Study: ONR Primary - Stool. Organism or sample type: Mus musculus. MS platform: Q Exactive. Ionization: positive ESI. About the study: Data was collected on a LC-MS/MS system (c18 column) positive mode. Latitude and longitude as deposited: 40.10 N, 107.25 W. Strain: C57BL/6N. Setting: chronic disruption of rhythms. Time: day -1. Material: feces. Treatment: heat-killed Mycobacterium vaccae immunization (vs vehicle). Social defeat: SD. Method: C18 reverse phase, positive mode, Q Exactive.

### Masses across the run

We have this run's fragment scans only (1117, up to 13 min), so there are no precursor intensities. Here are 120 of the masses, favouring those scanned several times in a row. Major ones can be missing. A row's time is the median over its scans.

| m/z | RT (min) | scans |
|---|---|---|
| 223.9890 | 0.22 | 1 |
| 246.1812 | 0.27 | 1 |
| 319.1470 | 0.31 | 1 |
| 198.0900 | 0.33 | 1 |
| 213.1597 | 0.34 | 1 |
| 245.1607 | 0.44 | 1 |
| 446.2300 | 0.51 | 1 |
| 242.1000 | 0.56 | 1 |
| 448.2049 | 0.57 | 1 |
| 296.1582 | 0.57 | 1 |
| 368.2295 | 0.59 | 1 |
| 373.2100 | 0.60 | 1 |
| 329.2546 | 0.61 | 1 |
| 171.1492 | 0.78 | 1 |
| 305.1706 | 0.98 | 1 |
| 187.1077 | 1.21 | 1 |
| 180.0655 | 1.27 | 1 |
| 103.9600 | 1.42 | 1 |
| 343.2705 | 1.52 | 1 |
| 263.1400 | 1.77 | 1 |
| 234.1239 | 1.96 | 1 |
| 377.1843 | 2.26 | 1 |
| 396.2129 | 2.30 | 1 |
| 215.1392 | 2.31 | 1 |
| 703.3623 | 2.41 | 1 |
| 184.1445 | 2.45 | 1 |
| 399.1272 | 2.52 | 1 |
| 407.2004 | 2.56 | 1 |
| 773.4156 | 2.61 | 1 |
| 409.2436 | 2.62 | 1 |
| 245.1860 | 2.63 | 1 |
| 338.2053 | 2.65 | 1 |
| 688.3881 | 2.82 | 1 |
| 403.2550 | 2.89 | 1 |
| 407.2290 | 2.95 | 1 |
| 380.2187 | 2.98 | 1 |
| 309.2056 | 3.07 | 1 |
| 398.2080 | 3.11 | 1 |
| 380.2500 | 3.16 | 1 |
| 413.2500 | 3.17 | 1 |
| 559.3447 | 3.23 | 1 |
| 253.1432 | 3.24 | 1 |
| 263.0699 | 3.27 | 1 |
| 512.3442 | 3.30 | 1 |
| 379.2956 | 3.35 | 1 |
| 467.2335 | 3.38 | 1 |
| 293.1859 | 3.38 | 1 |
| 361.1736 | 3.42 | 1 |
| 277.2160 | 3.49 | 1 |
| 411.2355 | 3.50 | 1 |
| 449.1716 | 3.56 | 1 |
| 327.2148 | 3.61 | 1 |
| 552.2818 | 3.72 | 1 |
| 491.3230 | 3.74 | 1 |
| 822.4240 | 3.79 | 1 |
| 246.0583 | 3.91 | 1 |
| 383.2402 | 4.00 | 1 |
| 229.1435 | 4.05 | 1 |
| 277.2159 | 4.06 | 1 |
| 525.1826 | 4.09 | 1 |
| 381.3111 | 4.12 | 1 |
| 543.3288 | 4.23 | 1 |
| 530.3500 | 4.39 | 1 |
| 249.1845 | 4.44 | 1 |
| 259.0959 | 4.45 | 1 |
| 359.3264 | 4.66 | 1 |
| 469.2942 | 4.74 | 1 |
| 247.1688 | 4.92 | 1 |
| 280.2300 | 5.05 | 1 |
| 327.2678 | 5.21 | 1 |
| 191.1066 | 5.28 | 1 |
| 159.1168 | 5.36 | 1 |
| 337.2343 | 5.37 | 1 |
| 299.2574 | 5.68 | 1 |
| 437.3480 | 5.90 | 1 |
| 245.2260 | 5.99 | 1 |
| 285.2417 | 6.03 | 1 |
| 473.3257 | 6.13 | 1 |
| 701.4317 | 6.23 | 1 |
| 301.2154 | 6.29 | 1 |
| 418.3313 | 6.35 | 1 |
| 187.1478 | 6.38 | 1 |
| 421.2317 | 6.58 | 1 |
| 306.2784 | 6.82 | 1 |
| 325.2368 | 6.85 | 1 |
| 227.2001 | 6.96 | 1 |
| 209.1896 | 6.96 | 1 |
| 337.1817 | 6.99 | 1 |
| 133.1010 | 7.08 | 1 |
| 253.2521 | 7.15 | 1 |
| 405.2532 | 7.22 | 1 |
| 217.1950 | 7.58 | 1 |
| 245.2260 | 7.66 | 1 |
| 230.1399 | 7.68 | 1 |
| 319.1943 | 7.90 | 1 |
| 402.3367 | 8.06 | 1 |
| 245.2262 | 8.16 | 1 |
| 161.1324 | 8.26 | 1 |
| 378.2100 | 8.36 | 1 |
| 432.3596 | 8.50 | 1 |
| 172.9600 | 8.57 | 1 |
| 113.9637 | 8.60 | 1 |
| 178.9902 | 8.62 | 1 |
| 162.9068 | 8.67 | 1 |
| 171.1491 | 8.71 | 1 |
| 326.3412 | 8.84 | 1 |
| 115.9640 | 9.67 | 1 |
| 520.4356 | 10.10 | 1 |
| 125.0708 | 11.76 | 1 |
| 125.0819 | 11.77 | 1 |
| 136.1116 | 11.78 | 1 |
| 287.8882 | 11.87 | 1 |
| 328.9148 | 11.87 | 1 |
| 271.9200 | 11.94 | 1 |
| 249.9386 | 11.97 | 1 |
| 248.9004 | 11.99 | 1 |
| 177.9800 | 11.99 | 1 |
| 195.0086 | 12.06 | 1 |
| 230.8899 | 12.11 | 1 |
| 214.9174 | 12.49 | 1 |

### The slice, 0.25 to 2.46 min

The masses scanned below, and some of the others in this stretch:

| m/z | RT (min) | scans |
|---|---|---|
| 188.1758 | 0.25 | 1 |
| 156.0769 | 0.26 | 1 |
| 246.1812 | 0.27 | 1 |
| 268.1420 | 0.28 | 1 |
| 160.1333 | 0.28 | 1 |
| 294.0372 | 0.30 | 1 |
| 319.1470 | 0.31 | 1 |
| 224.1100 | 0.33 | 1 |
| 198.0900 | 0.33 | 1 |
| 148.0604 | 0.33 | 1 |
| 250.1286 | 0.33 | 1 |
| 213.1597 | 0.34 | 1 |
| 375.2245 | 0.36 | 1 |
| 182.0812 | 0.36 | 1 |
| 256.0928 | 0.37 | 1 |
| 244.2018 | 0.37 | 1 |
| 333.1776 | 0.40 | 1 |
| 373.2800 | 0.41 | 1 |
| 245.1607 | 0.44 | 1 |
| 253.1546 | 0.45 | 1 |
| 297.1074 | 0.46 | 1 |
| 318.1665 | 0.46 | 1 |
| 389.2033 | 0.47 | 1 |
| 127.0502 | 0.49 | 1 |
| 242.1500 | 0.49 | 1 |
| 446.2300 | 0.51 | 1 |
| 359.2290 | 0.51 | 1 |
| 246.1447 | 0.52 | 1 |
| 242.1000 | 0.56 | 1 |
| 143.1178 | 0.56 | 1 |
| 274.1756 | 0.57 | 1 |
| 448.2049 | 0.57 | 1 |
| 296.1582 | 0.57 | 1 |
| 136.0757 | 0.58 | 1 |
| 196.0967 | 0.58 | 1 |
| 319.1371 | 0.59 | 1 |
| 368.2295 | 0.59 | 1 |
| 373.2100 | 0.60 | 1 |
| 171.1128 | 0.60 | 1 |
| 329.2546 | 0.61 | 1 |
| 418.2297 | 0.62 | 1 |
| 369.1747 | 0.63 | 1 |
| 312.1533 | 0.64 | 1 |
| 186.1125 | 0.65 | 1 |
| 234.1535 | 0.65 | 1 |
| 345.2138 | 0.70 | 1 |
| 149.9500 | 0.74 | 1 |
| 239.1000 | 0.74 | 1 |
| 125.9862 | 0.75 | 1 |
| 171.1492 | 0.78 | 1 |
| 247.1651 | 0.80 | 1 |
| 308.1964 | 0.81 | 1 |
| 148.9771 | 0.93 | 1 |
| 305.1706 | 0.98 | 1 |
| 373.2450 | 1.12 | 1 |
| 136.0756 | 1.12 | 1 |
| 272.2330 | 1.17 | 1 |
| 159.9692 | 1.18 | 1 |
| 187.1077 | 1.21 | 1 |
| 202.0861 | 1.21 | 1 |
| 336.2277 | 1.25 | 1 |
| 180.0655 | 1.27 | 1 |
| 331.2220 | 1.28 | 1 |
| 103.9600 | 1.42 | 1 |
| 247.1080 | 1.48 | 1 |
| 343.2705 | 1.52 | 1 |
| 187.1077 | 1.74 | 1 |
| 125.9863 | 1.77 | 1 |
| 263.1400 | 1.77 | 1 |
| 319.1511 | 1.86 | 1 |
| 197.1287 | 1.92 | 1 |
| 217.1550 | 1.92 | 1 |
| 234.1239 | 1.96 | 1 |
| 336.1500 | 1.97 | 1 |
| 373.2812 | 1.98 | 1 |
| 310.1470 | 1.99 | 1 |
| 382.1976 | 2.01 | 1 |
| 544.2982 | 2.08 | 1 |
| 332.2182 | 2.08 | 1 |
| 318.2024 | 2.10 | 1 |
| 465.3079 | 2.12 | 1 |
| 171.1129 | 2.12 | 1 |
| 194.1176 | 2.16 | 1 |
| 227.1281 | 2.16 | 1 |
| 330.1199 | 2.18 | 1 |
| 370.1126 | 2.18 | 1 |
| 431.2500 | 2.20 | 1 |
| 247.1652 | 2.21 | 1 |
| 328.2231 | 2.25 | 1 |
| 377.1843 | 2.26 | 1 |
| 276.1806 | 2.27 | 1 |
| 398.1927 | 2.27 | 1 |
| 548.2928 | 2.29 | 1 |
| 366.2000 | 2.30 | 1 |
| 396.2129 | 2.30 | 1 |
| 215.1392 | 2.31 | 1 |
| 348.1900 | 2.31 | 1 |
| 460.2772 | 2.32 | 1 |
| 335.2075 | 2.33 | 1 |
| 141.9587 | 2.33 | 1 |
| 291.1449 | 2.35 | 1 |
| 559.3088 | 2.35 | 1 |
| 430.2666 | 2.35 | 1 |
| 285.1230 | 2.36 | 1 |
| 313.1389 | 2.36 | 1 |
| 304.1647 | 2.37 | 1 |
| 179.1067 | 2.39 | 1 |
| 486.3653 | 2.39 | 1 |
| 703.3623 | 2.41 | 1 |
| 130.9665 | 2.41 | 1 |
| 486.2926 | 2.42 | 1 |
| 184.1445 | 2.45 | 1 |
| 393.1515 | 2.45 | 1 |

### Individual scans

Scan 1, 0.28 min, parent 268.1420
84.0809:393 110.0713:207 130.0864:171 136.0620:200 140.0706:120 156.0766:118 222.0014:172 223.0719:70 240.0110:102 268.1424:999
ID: Small ions: 156.0766 C6H10N3O2+, 130.0864 C6H12NO2+, 110.0713 C5H8N3+, 84.0809 C5H10N+. Commonly read as 110.0713 (histidine immonium), 84.0809 (lysine or pipecolate immonium), though other structures fit.

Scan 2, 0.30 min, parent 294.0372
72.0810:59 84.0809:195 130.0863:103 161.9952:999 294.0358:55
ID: Reads as metal adduct ion.

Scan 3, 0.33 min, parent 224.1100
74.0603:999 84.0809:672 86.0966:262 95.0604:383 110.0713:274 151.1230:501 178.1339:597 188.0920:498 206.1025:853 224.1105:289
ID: Ion formula probably C12H18NOS+.

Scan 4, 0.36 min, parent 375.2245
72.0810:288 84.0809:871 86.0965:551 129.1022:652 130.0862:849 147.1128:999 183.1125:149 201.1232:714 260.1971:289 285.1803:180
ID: Small ions: 147.1128 C6H15N2O2+, 130.0862 C6H12NO2+, 129.1022 C6H13N2O+, 86.0965 C5H12N+, 84.0809 C5H10N+, 72.0810 C4H10N+. Commonly read as 86.0965 (leucine or isoleucine immonium), 84.0809 (lysine or pipecolate immonium), though other structures fit. Ranked ion formulas (unconfirmed): C16H31N4O6+, score 0.35. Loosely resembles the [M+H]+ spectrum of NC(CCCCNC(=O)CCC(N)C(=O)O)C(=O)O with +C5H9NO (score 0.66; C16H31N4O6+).

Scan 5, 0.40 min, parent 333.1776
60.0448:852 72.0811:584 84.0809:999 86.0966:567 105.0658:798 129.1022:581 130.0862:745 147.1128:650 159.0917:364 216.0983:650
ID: [M+H]+ of C13H24N4O6; a weak lead is Ser-Gln-Val, CC(C)C(NC(=O)C(CCC(N)=O)NC(=O)C(N)CO)C(=O)O or something close to it.
Fragment ions:
216.0983 C8H14N3O4+
159.0917 C10H11N2+
147.1128 C6H15N2O2+
130.0862 C6H12NO2+
129.1022 C6H13N2O+
105.0658 C3H9N2O2+
86.0966 C5H12N+
84.0809 C5H10N+
72.0811 C4H10N+
60.0448 C2H6NO+

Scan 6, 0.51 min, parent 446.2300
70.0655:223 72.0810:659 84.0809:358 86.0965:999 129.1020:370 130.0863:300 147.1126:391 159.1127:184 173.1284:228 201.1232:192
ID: Small ions: 173.1284 C8H17N2O2+, 159.1127 C7H15N2O2+, 147.1126 C6H15N2O2+, 130.0863 C6H12NO2+, 86.0965 C5H12N+, 84.0809 C5H10N+, 72.0810 C4H10N+, 70.0655 C4H8N+. Commonly read as 86.0965 (leucine or isoleucine immonium), 84.0809 (lysine or pipecolate immonium), 70.0655 (proline immonium), though other structures fit.

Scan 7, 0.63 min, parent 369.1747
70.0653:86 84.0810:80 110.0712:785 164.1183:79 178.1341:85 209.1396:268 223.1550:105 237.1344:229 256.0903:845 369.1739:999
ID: Small ions: 164.1183 C9H14N3+, 110.0712 C5H8N3+, 84.0810 C5H10N+, 70.0653 C4H8N+. Commonly read as 110.0712 (histidine immonium), though other structures fit.

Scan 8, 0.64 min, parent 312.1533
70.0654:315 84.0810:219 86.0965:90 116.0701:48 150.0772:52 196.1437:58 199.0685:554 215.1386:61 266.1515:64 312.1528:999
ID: Ion C12H23N3NaO5+, likely [M+Na]+ of C12H23N3O5; structure open. This ion alone may not settle the call.
Fragment ions:
312.1528 precursor
215.1386 C10H19N2O3+ (loss of C2H4NNaO2)
199.0685 C6H12N2NaO4+
196.1437 C10H18N3O+
116.0701 C5H10NO2+
86.0965 C5H12N+
84.0810 C5H10N+
70.0654 C4H8N+

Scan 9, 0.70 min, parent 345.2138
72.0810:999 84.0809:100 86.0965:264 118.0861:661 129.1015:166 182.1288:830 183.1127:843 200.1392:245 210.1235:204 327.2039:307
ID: [M+H]+ of C15H28N4O5; a weak lead is Gln-Val-Val, CC(C)C(NC(=O)C(NC(=O)C(N)CCC(N)=O)C(C)C)C(=O)O or something close to it.
Fragment ions:
327.2039 C15H27N4O4+ (loss of H2O)
210.1235 C10H16N3O2+
200.1392 C9H18N3O2+
183.1127 C9H15N2O2+
182.1288 C9H16N3O+
129.1015 C6H13N2O+
118.0861 C5H12NO2+
86.0965 C5H12N+
84.0809 C5H10N+
72.0810 C4H10N+
Ranked candidates for C15H28N4O5 [M+H]+:
0.39 Gln-Val-Val, CC(C)C(NC(=O)C(NC(=O)C(N)CCC(N)=O)C(C)C)C(=O)O
0.61 none of these

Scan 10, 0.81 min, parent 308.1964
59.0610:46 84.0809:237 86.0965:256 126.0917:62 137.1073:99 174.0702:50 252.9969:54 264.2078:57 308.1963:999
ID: Ion C16H26N3O3+, likely [M+H]+ of C16H25N3O3; structure open.
Fragment ions:
308.1963 precursor
264.2078 C15H26N3O+ (loss of CO2)
137.1073 C8H13N2+
126.0917 C7H12NO+
86.0965 C5H12N+
84.0809 C5H10N+
59.0610 C2H7N2+

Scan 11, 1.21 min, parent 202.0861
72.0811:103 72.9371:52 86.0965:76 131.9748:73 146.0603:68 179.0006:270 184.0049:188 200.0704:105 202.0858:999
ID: Small ions: 72.0811 C4H10N+.

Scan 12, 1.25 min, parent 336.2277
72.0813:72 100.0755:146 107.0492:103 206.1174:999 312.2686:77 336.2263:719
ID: Ion C18H30N3O3+, likely [M+H]+ of C18H29N3O3; structure open.
Fragment ions:
336.2263 precursor
206.1174 C12H16NO2+
107.0492 C7H7O+
100.0755 C5H10NO+
72.0813 C4H10N+
Ranked candidates for C18H29N3O3 [M+H]+:
0.14 CC(=O)NCCCCNCCCNC(=O)CCc1ccc(O)cc1 (in silico)
0.05 CC(=O)NCCCNCCCCNC(=O)CCc1ccc(O)cc1 (in silico)
0.81 none of these

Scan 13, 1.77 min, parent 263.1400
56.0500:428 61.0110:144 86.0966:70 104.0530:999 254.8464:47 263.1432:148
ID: Small ions: 86.0966 C5H12N+, 56.0500 C3H6N+.

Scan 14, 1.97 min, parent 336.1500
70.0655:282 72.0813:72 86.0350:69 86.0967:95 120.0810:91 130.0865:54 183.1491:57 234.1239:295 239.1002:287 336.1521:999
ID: Small ions: 130.0865 C6H12NO2+, 120.0810 C8H10N+, 86.0967 C5H12N+, 72.0813 C4H10N+, 70.0655 C4H8N+. Commonly read as 120.0810 (phenylalanine immonium), 86.0967 (leucine or isoleucine immonium), 70.0655 (proline immonium), though other structures fit.

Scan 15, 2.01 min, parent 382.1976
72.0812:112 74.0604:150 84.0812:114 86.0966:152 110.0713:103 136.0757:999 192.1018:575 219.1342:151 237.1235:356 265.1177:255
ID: [M+H]+ of C18H27N3O6; a weak lead is Tyr-Thr-Val, CC(C)C(NC(=O)C(NC(=O)C(N)Cc1ccc(O)cc1)C(C)O)C(=O)O or something close to it.
Fragment ions:
265.1177 C13H17N2O4+
237.1235 C12H17N2O3+
219.1342 C9H19N2O4+
192.1018 C11H14NO2+
136.0757 C8H10NO+
110.0713 C5H8N3+
86.0966 C5H12N+
84.0812 C5H10N+
74.0604 C3H8NO+
72.0812 C4H10N+

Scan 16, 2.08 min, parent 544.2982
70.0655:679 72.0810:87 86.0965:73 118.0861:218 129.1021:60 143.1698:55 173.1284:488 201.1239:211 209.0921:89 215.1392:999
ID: Small ions: 173.1284 C8H17N2O2+, 129.1021 C6H13N2O+, 118.0861 C5H12NO2+, 86.0965 C5H12N+, 72.0810 C4H10N+, 70.0655 C4H8N+. Commonly read as 70.0655 (proline immonium), though other structures fit.

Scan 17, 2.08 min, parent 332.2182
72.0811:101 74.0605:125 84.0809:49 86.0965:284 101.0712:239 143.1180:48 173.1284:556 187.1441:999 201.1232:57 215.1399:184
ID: Ion C15H30N3O5+, likely [M+H]+ of C15H29N3O5; structure open.
Fragment ions:
215.1399 C10H19N2O3+
201.1232 C9H17N2O3+
187.1441 C9H19N2O2+
173.1284 C8H17N2O2+
143.1180 C7H15N2O+
101.0712 C4H9N2O+
86.0965 C5H12N+
84.0809 C5H10N+
74.0605 C3H8NO+
72.0811 C4H10N+
Ranked candidates for C15H29N3O5 [M+H]+:
0.20 Thr-Val-Leu, CC(C)CC(NC(=O)C(NC(=O)C(N)C(C)O)C(C)C)C(=O)O
0.14 Thr-Val-Ile, CCC(C)C(NC(=O)C(NC(=O)C(N)C(C)O)C(C)C)C(=O)O
0.66 none of these

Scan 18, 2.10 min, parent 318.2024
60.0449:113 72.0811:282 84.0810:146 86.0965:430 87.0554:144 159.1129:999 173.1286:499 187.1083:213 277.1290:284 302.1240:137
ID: Ion C14H28N3O5+, likely [M+H]+ of C14H27N3O5; structure open. Likely class: Carboxylic acids and derivatives.
Fragment ions:
187.1083 C8H15N2O3+
173.1286 C8H17N2O2+
159.1129 C7H15N2O2+
87.0554 C3H7N2O+
86.0965 C5H12N+
84.0810 C5H10N+
72.0811 C4H10N+
60.0449 C2H6NO+
Ranked candidates for C14H27N3O5 [M+H]+:
0.20 Ser-Val-Ile, CCC(C)C(NC(=O)C(NC(=O)C(N)CO)C(C)C)C(=O)O
0.15 Ser-Val-Leu, CC(C)CC(NC(=O)C(NC(=O)C(N)CO)C(C)C)C(=O)O
0.07 Ser-Leu-Val, CC(C)CC(NC(=O)C(N)CO)C(=O)NC(C(=O)O)C(C)C
0.58 none of these

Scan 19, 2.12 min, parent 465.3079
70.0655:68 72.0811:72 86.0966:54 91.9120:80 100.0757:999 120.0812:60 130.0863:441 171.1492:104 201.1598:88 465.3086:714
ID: Ion formula probably C24H41N4O5+.
Fragment ions:
465.3086 precursor
201.1598 C10H21N2O2+
171.1492 C9H19N2O+
130.0863 C6H12NO2+
120.0812 C8H10N+
100.0757 C5H10NO+
86.0966 C5H12N+
72.0811 C4H10N+
70.0655 C4H8N+

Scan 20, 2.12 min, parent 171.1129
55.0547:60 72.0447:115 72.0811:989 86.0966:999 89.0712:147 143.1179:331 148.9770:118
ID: Ion C8H15N2O2+, likely [M+H]+ of C8H14N2O2; structure open.
Fragment ions:
143.1179 C7H15N2O+ (loss of CO)
89.0712 C3H9N2O+ (loss of C5H6O)
86.0966 C5H12N+ (loss of C3H3NO2)
72.0811 C4H10N+ (loss of C4H5NO2)
72.0447 C3H6NO+ (loss of C5H9NO)
55.0547 C4H7+
Ranked candidates for C8H14N2O2 [M+H]+:
0.06 2-methyl-5-propan-2-yl-2,5-dihydropyrazine-3,6-diol, CC1N=C(O)C(C(C)C)N=C1O
0.04 3-(2-methylpropyl)piperazine-2,5-dione, CC(C)CC1NC(=O)CNC1=O
0.90 none of these

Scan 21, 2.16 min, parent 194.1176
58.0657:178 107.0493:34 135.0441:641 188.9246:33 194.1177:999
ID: [M]+ of C11H16NO2; best candidate, uncertain: (4-carboxyphenyl)methyl-trimethylazanium, C[N+](C)(C)Cc1ccc(C(=O)O)cc1.
Fragment ions:
194.1177 precursor
135.0441 C8H7O2+ (loss of C3H9N)
107.0493 C7H7O+ (loss of C4H9NO)
58.0657 C3H8N+
Ranked candidates for C11H16NO2 [M]+:
0.57 (4-carboxyphenyl)methyl-trimethylazanium, C[N+](C)(C)Cc1ccc(C(=O)O)cc1
0.06 (3-carboxyphenyl)methyl-trimethylazanium, C[N+](C)(C)Cc1cccc(C(=O)O)c1
0.37 none of these

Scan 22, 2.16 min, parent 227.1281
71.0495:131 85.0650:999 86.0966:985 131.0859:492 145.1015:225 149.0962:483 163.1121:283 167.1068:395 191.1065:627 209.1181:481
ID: Precursor loses H2O to 209.1181, 2 H2O to 191.1065, C2H4O2 to 167.1068, CH2O2 + H2O to 163.1121. Small ions: 163.1121 C11H15O+, 149.0962 C10H13O+, 86.0966 C5H12N+, 85.0650 C5H9O+, 71.0495 C4H7O+. Commonly read as 86.0966 (leucine or isoleucine immonium), though other structures fit.

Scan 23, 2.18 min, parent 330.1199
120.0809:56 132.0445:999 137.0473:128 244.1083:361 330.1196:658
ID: Small ions: 120.0809 C8H10N+.

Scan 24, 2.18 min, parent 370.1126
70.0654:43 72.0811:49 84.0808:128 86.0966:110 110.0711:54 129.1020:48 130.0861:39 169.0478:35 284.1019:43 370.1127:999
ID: Small ions: 110.0711 C5H8N3+, 86.0966 C5H12N+, 84.0808 C5H10N+, 72.0811 C4H10N+, 70.0654 C4H8N+. Commonly read as 110.0711 (histidine immonium), 86.0966 (leucine or isoleucine immonium), 84.0808 (lysine or pipecolate immonium), though other structures fit.

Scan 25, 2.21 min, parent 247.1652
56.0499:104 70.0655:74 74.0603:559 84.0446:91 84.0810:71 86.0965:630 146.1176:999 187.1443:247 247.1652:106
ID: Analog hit: Thr-Ile | CCC(C)C(NC(=O)C(N)C(C)O)C(=O)O | [M+H]+ | delta +14.0157 | +CH2. (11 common, 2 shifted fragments) So [M+H]+ of C11H22N2O4. Most simply one more CH2 (methylated form or homolog), position undetermined. The scaffold is a hypothesis.
Fragment ions:
247.1652 precursor
187.1443 C9H19N2O2+ (loss of C2H4O2)
146.1176 C7H16NO2+
86.0965 C5H12N+
84.0810 C5H10N+
84.0446 C4H6NO+
74.0603 C3H8NO+
70.0655 C4H8N+
56.0499 C3H6N+

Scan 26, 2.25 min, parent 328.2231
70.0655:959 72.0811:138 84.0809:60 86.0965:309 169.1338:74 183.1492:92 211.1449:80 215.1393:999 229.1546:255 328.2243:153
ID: Ion C16H30N3O4+, likely [M+H]+ of C16H29N3O4; structure open. Likely class: Carboxylic acids and derivatives.
Fragment ions:
328.2243 precursor
229.1546 C11H21N2O3+ (loss of C5H9NO)
215.1393 C10H19N2O3+
211.1449 C11H19N2O2+
183.1492 C10H19N2O+
169.1338 C9H17N2O+
86.0965 C5H12N+
84.0809 C5H10N+
72.0811 C4H10N+
70.0655 C4H8N+
Ranked candidates for C16H29N3O4 [M+H]+:
0.28 Ile-Pro-Val, CCC(C)C(N)C(=O)N1CCCC1C(=O)NC(C(=O)O)C(C)C
0.10 Leu-Pro-Val, CC(C)CC(N)C(=O)N1CCCC1C(=O)NC(C(=O)O)C(C)C
0.03 CCC(C)C(NC(=O)C1CCCN1C(=O)C(N)C(C)C)C(=O)O
0.59 none of these

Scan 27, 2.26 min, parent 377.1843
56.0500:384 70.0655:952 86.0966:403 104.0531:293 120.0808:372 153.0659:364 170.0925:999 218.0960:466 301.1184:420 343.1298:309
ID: Ion C15H29N4O5S+, likely [M+H]+ of C15H28N4O5S; structure open.
Fragment ions:
218.0960 C8H16N3O2S+
170.0925 C7H12N3O2+
153.0659 C7H9N2O2+
120.0808 C8H10N+
104.0531 C4H10NS+
86.0966 C5H12N+
70.0655 C4H8N+
56.0500 C3H6N+

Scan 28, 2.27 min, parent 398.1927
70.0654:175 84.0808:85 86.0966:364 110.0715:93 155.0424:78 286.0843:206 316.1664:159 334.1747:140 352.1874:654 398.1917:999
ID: Precursor loses CH2O2 to 352.1874. Small ions: 86.0966 C5H12N+, 84.0808 C5H10N+, 70.0654 C4H8N+. Commonly read as 86.0966 (leucine or isoleucine immonium), 70.0654 (proline immonium), though other structures fit. Ranked ion formulas (unconfirmed): C18H28N3O7+, score 0.25.

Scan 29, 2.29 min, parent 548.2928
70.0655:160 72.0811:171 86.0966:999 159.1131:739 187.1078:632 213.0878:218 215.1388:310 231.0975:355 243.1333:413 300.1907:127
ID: Ion C23H42N5O10+, likely [M+H]+ of C23H41N5O10; structure open. Likely class: Carboxylic acids and derivatives.
Fragment ions:
300.1907 C14H26N3O4+
243.1333 C11H19N2O4+
231.0975 C9H15N2O5+
215.1388 C10H19N2O3+
213.0878 C9H13N2O4+
187.1078 C8H15N2O3+
159.1131 C7H15N2O2+
86.0966 C5H12N+
72.0811 C4H10N+
70.0655 C4H8N+
Ranked candidates for C23H41N5O10 [M+H]+:
0.14 CC(C)CC(NC(=O)C(NC(=O)C(N)CO)C(C)C)C(=O)NC(CCC(=O)O)C(=O)NC(C(=O)O)C(C)O (in silico)
0.86 none of these

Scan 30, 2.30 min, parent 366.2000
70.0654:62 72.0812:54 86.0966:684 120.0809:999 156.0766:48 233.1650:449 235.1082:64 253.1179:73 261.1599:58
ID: [M+H]+ of C18H27N3O5; a weak lead is Phe-Leu-Ser, CC(C)CC(NC(=O)C(N)Cc1ccccc1)C(=O)NC(CO)C(=O)O or something close to it. Likely class: Polypeptides.
Fragment ions:
261.1599 C15H21N2O2+
253.1179 C12H17N2O4+
235.1082 C12H15N2O3+
233.1650 C14H21N2O+
156.0766 C6H10N3O2+
120.0809 C8H10N+
86.0966 C5H12N+
72.0812 C4H10N+
70.0654 C4H8N+
Ranked candidates for C18H27N3O5 [M+H]+:
0.17 Phe-Ile-Ser, CCC(C)C(NC(=O)C(N)Cc1ccccc1)C(=O)NC(CO)C(=O)O
0.17 Phe-Leu-Ser, CC(C)CC(NC(=O)C(N)Cc1ccccc1)C(=O)NC(CO)C(=O)O
0.03 Leu-Phe-Ser, CC(C)CC(N)C(=O)NC(Cc1ccccc1)C(=O)NC(CO)C(=O)O
0.63 none of these

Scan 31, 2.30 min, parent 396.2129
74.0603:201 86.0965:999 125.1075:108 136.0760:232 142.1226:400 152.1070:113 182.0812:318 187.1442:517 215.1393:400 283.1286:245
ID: Ion C19H30N3O6+, likely [M+H]+ of C19H29N3O6; structure open. Likely class: Polypeptides.
Fragment ions:
283.1286 C13H19N2O5+
215.1393 C10H19N2O3+
187.1442 C9H19N2O2+
182.0812 C9H12NO3+
152.1070 C9H14NO+
142.1226 C8H16NO+
136.0760 C8H10NO+
125.1075 C7H13N2+
86.0965 C5H12N+
74.0603 C3H8NO+
Ranked candidates for C19H29N3O6 [M+H]+:
0.27 Thr-Leu-Tyr, CC(C)CC(NC(=O)C(N)C(C)O)C(=O)NC(Cc1ccc(O)cc1)C(=O)O
0.11 Thr-Ile-Tyr, CCC(C)C(NC(=O)C(N)C(C)O)C(=O)NC(Cc1ccc(O)cc1)C(=O)O
0.62 none of these

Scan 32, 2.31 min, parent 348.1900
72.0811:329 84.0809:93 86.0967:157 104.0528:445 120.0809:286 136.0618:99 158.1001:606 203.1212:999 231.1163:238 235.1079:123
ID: Ion formula probably C18H26N3O4+. This ion alone may not settle the call. Much of the strong signal is not assigned to this ion.

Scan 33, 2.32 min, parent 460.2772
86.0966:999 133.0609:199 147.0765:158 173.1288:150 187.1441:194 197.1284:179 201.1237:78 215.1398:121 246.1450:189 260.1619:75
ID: Ion C20H38N5O7+, likely [M+H]+ of C20H37N5O7; structure open.
Fragment ions:
246.1450 C10H20N3O4+
215.1398 C10H19N2O3+
201.1237 C9H17N2O3+
197.1284 C10H17N2O2+
187.1441 C9H19N2O2+
173.1288 C8H17N2O2+
147.0765 C5H11N2O3+
133.0609 C4H9N2O3+
86.0966 C5H12N+

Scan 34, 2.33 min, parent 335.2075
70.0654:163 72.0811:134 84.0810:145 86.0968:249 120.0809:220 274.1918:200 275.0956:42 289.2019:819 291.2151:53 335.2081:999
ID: Precursor loses CH2O2 to 289.2019. Ranked ion formulas (unconfirmed): C17H27N4O3+, score 0.90. Top candidate: [M+H]+ of C17H26N4O3. Assuming C17H27N4O3+: assigned ions: 289.2019 C16H25N4O+, 274.1918 C16H24N3O+, 120.0809 C8H10N+, 86.0968 C5H12N+, 84.0810 C5H10N+, 72.0811 C4H10N+, 70.0654 C4H8N+.

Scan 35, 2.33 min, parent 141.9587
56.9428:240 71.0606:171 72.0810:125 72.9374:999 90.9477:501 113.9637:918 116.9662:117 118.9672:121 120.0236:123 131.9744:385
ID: Reads as inorganic or metal-containing ion.

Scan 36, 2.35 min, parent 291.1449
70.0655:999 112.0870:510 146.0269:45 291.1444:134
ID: Ion formula probably C14H19N4O3+. A better scan would help confirm this.
Fragment ions:
291.1444 precursor
112.0870 C5H10N3+
70.0655 C4H8N+

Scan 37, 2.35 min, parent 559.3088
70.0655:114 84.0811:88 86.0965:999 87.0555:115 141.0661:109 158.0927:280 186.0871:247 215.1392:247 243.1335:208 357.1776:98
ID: Ion C24H43N6O9+, likely [M+H]+ of C24H42N6O9; structure open.
Fragment ions:
357.1776 C15H25N4O6+
243.1335 C11H19N2O4+
215.1392 C10H19N2O3+
186.0871 C7H12N3O3+
158.0927 C6H12N3O2+
141.0661 C6H9N2O2+
87.0555 C3H7N2O+
86.0965 C5H12N+
84.0811 C5H10N+
70.0655 C4H8N+

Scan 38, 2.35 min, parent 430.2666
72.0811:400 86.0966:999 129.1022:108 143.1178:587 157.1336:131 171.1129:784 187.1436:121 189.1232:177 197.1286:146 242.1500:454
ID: Ion C19H36N5O6+, likely [M+H]+ of C19H35N5O6; structure open. Likely class: Carboxylic acids and derivatives.
Fragment ions:
242.1500 C11H20N3O3+
197.1286 C10H17N2O2+
189.1232 C8H17N2O3+
187.1436 C9H19N2O2+
171.1129 C8H15N2O2+
157.1336 C8H17N2O+
143.1178 C7H15N2O+
129.1022 C6H13N2O+
86.0966 C5H12N+
72.0811 C4H10N+

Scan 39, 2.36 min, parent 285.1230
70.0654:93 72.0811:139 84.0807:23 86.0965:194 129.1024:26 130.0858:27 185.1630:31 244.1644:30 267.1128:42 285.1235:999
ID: Ion formula probably C16H17N2O3+. This ion alone may not settle the call.
Fragment ions:
285.1235 precursor
267.1128 C16H15N2O2+ (loss of H2O)
130.0858 C6H12NO2+
84.0807 C5H10N+
72.0811 C4H10N+
70.0654 C4H8N+

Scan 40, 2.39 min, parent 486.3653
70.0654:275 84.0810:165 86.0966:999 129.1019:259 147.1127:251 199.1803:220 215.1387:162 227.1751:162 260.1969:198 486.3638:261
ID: Ion C24H48N5O5+, likely [M+H]+ of C24H47N5O5; structure open. Likely class: Polypeptides.
Fragment ions:
486.3638 precursor
260.1969 C12H26N3O3+
227.1751 C12H23N2O2+
215.1387 C10H19N2O3+
199.1803 C11H23N2O+
147.1127 C6H15N2O2+
129.1019 C6H13N2O+
86.0966 C5H12N+
84.0810 C5H10N+
70.0654 C4H8N+
Ranked candidates for C24H47N5O5 [M+H]+:
0.08 CCC(C)C(N)C(=O)NC(C(=O)NC(C(=O)NC(CCCCN)C(=O)O)C(C)CC)C(C)CC (in silico)
0.03 CCC(C)C(N)C(=O)NC(C(=O)NC(CC(C)C)C(=O)NC(CCCCN)C(=O)O)C(C)CC (in silico)
0.89 none of these

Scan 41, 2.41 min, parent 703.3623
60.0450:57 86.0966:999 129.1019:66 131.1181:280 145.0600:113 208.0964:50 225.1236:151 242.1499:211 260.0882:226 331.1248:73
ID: Ion C29H51N8O12+, likely [M+H]+ of C29H50N8O12; structure open.
Fragment ions:
242.1499 C11H20N3O3+
225.1236 C11H17N2O3+
208.0964 C11H14NO3+
145.0600 C5H9N2O3+
131.1181 C6H15N2O+
129.1019 C6H13N2O+
86.0966 C5H12N+
60.0450 C2H6NO+

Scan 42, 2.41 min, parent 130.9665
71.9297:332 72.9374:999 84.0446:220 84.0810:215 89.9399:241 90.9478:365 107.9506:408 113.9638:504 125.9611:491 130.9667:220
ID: Reads as inorganic or metal-containing ion.

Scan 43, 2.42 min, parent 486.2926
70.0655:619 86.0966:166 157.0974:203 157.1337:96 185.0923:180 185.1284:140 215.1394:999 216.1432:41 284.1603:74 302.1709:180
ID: Ion C22H40N5O7+, likely [M+H]+ of C22H39N5O7; structure open. Likely class: Polypeptides.
Fragment ions:
302.1709 C13H24N3O5+
284.1603 C13H22N3O4+
215.1394 C10H19N2O3+
185.1284 C9H17N2O2+
185.0923 C8H13N2O3+
157.1337 C8H17N2O+
157.0974 C7H13N2O2+
86.0966 C5H12N+
70.0655 C4H8N+
Ranked candidates for C22H39N5O7 [M+H]+:
0.06 CC(C)CC(NC(=O)C(C)N)C(=O)NC(CO)C(=O)N1CCCC1C(=O)NC(C(=O)O)C(C)C (in silico)
0.06 CC(C)CC(N)C(=O)NC(C)C(=O)NC(CO)C(=O)N1CCCC1C(=O)NC(C(=O)O)C(C)C (in silico)
0.88 none of these

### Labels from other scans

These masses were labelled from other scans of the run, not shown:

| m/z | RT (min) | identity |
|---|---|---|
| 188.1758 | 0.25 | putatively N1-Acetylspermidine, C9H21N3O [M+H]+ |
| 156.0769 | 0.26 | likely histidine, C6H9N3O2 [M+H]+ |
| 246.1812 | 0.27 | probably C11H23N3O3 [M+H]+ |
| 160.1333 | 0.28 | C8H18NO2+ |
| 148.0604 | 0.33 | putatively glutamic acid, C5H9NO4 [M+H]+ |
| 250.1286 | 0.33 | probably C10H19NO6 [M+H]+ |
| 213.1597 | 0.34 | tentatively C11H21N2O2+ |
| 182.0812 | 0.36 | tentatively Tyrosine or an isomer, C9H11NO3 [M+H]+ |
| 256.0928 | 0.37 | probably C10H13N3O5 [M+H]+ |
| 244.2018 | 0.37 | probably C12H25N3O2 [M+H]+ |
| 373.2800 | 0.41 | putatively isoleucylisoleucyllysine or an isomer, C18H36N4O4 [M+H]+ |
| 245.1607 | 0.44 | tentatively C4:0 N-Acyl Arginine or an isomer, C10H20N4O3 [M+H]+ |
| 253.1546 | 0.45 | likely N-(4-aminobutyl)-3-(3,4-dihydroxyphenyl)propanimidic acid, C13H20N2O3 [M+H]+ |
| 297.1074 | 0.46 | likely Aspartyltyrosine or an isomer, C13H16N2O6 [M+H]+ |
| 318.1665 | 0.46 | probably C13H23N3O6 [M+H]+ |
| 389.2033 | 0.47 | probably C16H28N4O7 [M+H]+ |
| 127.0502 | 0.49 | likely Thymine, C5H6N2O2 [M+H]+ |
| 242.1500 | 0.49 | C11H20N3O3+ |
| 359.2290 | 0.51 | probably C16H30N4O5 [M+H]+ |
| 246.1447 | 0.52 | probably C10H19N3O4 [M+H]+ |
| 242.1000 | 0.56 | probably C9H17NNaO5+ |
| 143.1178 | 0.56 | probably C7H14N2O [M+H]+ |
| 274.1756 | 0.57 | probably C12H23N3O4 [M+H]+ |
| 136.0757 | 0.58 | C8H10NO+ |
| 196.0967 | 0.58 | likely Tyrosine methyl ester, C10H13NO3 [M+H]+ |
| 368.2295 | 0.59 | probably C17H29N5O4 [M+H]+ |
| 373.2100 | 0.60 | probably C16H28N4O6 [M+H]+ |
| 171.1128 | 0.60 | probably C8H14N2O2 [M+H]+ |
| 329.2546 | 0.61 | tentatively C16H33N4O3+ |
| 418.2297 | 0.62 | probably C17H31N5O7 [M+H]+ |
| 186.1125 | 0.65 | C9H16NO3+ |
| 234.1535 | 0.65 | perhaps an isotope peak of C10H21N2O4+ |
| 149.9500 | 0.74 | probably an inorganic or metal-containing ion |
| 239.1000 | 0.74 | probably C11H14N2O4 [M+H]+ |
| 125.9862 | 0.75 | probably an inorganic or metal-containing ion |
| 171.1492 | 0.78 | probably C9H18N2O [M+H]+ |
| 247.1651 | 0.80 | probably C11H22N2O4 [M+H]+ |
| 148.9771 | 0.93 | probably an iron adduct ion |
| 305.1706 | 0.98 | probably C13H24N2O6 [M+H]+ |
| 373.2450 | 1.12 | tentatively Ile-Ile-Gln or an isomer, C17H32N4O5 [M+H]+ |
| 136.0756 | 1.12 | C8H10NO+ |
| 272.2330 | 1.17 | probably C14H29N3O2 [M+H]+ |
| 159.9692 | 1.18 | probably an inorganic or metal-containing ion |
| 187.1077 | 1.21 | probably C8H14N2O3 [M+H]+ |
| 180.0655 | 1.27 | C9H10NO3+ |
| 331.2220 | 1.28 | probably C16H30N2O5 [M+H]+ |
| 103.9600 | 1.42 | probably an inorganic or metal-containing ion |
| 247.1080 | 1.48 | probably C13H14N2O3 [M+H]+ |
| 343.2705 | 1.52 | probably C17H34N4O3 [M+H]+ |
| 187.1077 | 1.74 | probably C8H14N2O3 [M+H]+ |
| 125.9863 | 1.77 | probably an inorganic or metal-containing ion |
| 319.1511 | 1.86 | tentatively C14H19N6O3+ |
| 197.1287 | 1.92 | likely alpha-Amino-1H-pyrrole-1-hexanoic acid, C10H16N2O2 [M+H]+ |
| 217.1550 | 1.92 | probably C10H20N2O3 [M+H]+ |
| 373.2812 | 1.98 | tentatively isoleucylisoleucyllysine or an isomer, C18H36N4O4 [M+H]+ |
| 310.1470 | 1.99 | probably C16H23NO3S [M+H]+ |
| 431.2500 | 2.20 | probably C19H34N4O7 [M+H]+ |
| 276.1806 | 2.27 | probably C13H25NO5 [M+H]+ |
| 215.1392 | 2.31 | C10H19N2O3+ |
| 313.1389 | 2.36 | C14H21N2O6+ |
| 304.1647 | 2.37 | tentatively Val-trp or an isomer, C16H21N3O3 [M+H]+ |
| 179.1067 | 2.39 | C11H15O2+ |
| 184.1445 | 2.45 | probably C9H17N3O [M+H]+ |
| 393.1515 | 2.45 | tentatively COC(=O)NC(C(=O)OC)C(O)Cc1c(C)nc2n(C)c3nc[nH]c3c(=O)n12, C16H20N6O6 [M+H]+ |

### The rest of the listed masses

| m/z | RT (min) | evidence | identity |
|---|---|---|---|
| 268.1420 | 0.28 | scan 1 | no label |
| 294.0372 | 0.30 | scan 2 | probably a metal adduct ion |
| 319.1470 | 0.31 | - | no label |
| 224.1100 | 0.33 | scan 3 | tentatively C12H18NOS+ |
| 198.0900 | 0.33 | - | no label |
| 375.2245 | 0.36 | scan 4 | no label |
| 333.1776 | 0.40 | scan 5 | tentatively Ser-Gln-Val or an isomer, C13H24N4O6 [M+H]+ |
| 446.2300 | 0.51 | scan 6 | no label |
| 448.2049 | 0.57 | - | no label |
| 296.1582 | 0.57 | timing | probably [M+Na]+ of the molecule that gives 274.1756 (C12H23N3O4) |
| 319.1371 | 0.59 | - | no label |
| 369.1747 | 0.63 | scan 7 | no label |
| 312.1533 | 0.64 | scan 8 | probably C12H23N3O5 [M+Na]+ |
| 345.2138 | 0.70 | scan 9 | tentatively Gln-Val-Val or an isomer, C15H28N4O5 [M+H]+ |
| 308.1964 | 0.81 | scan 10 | probably C16H25N3O3 [M+H]+ |
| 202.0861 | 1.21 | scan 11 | no label |
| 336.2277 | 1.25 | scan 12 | probably C18H29N3O3 [M+H]+ |
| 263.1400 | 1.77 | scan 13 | no label |
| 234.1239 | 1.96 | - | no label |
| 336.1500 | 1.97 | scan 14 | no label |
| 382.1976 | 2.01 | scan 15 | tentatively Tyr-Thr-Val or an isomer, C18H27N3O6 [M+H]+ |
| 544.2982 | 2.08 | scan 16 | no label |
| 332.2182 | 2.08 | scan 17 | probably C15H29N3O5 [M+H]+ |
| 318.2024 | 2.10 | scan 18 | probably C14H27N3O5 [M+H]+ |
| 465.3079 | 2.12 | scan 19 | tentatively C24H41N4O5+ |
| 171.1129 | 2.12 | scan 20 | probably C8H14N2O2 [M+H]+ |
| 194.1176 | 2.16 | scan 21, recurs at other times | tentatively (4-carboxyphenyl)methyl-trimethylazanium, C11H16NO2 [M]+, usually a lab contaminant (perhaps background, or a peak's tail) |
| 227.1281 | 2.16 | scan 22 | no label |
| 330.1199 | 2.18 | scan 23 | no label |
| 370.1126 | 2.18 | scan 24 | no label |
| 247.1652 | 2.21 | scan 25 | probably C11H22N2O4 [M+H]+ |
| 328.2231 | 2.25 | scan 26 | probably C16H29N3O4 [M+H]+ |
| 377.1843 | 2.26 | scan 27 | probably C15H28N4O5S [M+H]+ |
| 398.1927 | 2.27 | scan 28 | no label |
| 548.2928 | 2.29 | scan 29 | probably C23H41N5O10 [M+H]+ |
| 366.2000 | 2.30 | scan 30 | tentatively Phe-Leu-Ser or an isomer, C18H27N3O5 [M+H]+ |
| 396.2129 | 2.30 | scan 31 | probably C19H29N3O6 [M+H]+ |
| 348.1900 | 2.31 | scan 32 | tentatively C18H26N3O4+ (the spectrum may be mixed) |
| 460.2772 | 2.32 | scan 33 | probably C20H37N5O7 [M+H]+ |
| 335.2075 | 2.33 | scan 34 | no label |
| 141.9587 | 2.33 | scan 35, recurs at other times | probably an inorganic or metal-containing ion (perhaps background, or a peak's tail) |
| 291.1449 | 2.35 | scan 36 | tentatively C14H19N4O3+ |
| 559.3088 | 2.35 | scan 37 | probably C24H42N6O9 [M+H]+ |
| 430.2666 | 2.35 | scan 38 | probably C19H35N5O6 [M+H]+ |
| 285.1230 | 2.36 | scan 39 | tentatively C16H17N2O3+ |
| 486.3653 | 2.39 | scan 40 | probably C24H47N5O5 [M+H]+ |
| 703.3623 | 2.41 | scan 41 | probably C29H50N8O12 [M+H]+ |
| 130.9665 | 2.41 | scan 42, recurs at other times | probably an inorganic or metal-containing ion (perhaps background, or a peak's tail) |
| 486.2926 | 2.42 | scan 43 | probably C22H39N5O7 [M+H]+ |

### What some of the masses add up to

- At 0.57 min, 2 masses probably come from one molecule, C12H23N3O4: 274.1756 [M+H]+ and 296.1582 [M+Na]+.